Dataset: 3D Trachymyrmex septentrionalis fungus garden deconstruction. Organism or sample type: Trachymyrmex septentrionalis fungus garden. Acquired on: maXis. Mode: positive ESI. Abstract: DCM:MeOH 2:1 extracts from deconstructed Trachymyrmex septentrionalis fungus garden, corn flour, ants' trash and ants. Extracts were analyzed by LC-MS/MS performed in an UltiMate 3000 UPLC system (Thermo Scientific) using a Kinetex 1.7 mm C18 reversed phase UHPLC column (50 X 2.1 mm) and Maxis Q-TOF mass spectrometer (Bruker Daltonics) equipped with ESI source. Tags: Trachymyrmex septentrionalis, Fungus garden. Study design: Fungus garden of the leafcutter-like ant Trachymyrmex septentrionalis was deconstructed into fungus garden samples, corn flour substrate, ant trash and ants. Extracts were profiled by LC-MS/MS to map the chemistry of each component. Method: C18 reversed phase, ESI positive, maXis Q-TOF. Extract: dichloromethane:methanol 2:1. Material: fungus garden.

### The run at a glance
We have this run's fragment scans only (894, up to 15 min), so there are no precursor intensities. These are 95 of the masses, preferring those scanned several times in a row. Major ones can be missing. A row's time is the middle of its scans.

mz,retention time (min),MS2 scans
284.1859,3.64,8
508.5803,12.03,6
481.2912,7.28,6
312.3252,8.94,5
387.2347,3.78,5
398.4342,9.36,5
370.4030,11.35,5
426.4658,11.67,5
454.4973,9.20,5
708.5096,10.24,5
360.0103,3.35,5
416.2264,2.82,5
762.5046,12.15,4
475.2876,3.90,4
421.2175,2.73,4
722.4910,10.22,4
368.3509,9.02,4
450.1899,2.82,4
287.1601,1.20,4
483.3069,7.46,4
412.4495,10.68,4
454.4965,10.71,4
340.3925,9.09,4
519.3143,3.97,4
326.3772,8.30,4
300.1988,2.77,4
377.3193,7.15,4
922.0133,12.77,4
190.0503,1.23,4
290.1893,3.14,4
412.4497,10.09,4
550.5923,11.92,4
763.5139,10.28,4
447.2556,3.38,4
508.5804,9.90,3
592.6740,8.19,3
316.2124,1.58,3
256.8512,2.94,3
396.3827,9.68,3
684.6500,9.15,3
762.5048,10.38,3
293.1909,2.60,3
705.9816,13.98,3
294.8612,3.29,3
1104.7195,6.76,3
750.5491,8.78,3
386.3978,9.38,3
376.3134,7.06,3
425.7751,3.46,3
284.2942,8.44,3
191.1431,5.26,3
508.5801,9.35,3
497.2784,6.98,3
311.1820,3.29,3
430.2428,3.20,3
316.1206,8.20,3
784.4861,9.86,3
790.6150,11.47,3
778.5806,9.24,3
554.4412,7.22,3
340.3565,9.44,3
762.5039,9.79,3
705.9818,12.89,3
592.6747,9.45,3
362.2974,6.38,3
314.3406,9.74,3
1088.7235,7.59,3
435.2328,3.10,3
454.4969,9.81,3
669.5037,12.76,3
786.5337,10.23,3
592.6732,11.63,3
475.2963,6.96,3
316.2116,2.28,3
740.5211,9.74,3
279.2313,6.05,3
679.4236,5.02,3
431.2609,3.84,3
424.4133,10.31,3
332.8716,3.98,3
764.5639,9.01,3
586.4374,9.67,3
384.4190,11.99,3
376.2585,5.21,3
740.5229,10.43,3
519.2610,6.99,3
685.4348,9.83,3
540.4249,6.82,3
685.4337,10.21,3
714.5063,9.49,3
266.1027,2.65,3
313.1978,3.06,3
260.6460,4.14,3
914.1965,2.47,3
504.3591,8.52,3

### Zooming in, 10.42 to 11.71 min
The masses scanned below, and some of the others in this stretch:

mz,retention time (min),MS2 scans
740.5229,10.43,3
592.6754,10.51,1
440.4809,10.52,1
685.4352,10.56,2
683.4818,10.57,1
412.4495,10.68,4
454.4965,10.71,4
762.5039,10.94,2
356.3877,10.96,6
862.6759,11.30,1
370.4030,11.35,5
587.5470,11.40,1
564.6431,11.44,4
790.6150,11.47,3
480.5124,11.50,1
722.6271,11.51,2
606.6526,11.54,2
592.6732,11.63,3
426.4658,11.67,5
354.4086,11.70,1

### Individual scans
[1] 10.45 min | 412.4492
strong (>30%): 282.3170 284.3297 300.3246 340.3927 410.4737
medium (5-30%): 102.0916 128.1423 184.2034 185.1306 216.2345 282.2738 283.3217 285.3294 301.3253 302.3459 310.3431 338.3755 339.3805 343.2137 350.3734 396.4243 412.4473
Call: Ion formula probably C27H58NO+. A better scan would help confirm this.

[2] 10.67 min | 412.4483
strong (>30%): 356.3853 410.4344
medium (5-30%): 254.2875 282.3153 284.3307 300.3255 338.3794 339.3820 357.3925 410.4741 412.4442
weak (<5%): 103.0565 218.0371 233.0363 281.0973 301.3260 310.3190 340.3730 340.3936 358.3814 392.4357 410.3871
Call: Ion formula probably C27H58NO+. A better scan would help confirm this.

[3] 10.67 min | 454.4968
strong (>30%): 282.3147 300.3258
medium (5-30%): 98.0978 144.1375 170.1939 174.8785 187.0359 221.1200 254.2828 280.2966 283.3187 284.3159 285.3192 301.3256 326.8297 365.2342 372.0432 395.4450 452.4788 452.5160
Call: Ion formula probably C30H64NO+. (p = 0.64).
Peak formulas, by exact mass:
  98.0978 C6H12N+
  282.3147 C19H40N+
  300.3258 C19H42NO+

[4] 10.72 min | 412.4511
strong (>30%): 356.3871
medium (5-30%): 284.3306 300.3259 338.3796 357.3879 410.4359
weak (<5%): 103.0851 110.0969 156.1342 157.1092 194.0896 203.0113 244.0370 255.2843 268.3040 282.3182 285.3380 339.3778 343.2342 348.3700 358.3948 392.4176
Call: Ion formula probably C27H58NO+. A better scan would help confirm this.

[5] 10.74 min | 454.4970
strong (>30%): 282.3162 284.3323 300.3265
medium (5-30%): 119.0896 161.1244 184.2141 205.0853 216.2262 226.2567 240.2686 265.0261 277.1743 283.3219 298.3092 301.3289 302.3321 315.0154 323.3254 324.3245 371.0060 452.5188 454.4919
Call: Ion formula probably C30H64NO+. A better scan would help confirm this. (p = 0.76).
Peak formulas, by exact mass:
  240.2686 C16H34N+
  282.3162 C19H40N+
  284.3323 C19H42N+
  300.3265 C19H42NO+

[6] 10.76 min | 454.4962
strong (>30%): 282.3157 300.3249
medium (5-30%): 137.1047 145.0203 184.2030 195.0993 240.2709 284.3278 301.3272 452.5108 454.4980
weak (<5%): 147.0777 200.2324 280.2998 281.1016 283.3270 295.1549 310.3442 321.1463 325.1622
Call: Ion formula probably C30H64NO+. A better scan would help confirm this.

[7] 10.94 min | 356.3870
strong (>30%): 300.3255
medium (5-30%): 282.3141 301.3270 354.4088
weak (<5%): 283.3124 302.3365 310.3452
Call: Ranked ion formulas (unconfirmed): C23H50NO+, score 0.32. Neutral losses: C4H8 to 300.3255.

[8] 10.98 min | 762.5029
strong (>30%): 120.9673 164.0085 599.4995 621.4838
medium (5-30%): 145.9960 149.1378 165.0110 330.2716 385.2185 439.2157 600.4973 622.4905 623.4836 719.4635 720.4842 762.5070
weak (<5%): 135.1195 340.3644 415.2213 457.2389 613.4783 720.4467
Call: C41H74NNaO8P+; most likely C41H74NO8P as [M+Na]+. No structure assigned. (p = 0.87).
Peak formulas, by exact mass:
  164.0085 C2H8NNaO4P+
  439.2157 C22H34NO6P+•
  457.2389 C23H38O7P+
  621.4838 C39H66NaO4+
  719.4635 C39H69NaO8P+
  762.5070 C41H74NNaO8P+ precursor

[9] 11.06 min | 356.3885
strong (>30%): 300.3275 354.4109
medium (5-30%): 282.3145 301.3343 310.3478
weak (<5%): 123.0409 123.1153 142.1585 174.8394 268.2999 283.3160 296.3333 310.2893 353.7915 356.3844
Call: Neutral losses: C2H6O to 310.3478, C4H8 to 300.3275.

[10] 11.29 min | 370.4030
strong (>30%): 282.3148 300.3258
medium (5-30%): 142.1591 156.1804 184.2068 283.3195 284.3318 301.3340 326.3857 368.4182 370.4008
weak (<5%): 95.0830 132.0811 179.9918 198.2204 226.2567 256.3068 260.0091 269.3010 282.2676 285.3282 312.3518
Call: Ion formula probably C24H52NO+. A better scan would help confirm this. (p = 0.82).
Peak formulas, by exact mass:
  142.1591 C9H20N+
  184.2068 C12H26N+
  282.3148 C19H40N+
  284.3318 C19H42N+
  300.3258 C19H42NO+

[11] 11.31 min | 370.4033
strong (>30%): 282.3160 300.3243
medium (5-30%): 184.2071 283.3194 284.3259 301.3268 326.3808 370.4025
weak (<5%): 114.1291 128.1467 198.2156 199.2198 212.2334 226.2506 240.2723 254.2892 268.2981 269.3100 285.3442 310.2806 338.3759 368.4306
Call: Ion formula probably C24H52NO+. A better scan would help confirm this. (p = 0.83).
Peak formulas, by exact mass:
  184.2071 C12H26N+
  282.3160 C19H40N+
  326.3808 C22H48N+
  370.4025 C24H52NO+ precursor

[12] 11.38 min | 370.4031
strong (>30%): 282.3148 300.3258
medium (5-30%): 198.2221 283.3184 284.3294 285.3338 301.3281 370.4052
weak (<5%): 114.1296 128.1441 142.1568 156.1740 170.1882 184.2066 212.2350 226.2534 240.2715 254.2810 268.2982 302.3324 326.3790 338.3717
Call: Ion formula probably C24H52NO+. A better scan would help confirm this. (p = 0.80).
Peak formulas, by exact mass:
  198.2221 C13H28N+
  282.3148 C19H40N+
  300.3258 C19H42NO+
  370.4052 C24H52NO+ precursor

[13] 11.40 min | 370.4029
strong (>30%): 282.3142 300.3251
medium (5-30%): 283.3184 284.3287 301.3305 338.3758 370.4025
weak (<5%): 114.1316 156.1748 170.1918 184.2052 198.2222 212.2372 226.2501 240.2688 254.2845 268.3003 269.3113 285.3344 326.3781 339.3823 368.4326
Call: Ion formula probably C24H52NO+. A better scan would help confirm this.

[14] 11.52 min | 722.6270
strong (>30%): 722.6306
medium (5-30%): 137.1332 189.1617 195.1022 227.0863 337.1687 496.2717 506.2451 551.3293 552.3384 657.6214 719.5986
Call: Ion formula probably C42H85NNaO6+. This ion alone may not settle the call.

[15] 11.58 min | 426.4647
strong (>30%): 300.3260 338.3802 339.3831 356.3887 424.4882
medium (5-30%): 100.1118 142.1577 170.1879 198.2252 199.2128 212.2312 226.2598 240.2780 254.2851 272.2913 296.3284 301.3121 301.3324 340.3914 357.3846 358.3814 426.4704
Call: Ion formula probably C28H60NO+. A better scan would help confirm this. (p = 0.82).
Peak formulas, by exact mass:
  100.1118 C6H14N+
  254.2851 C17H36N+
  300.3260 C19H42NO+
  338.3802 C23H48N+
  356.3887 C23H50NO+
  426.4704 C28H60NO+ precursor

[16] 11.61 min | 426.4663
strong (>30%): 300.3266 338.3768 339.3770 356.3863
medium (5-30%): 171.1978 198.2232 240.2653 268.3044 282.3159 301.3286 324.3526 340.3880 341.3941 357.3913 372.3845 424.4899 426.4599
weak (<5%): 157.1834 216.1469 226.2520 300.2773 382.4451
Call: Ion formula probably C28H60NO+. A better scan would help confirm this.

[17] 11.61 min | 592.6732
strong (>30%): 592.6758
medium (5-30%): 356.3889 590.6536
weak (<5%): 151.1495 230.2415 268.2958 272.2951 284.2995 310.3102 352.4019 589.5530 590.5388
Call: Ion formula probably C41H86N+. A better scan would help confirm this.

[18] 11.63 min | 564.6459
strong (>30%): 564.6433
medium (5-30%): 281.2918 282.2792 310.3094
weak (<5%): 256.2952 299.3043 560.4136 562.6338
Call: Ion formula probably C39H82N+. A better scan would help confirm this.

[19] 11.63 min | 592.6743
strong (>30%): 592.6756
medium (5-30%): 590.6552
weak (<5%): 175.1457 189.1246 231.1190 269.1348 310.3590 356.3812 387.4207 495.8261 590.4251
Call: Ion formula probably C41H86N+. A better scan would help confirm this.

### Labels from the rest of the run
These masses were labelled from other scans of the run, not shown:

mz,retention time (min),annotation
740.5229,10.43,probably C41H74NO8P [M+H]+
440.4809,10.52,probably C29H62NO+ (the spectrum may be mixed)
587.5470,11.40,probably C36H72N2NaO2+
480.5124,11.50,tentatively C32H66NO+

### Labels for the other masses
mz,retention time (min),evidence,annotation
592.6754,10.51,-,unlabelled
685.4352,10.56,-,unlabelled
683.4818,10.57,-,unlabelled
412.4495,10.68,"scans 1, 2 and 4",tentatively C27H58NO+
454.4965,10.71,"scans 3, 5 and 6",tentatively C30H64NO+
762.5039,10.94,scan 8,probably C41H74NO8P [M+Na]+
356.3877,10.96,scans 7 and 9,unlabelled
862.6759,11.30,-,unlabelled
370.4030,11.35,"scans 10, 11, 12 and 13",tentatively C24H52NO+
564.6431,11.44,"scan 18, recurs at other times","tentatively C39H82N+ (perhaps background, or a peak's tail)"
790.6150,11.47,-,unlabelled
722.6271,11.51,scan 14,tentatively C42H85NNaO6+
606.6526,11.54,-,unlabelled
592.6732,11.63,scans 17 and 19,tentatively C41H86N+
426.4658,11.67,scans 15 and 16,tentatively C28H60NO+
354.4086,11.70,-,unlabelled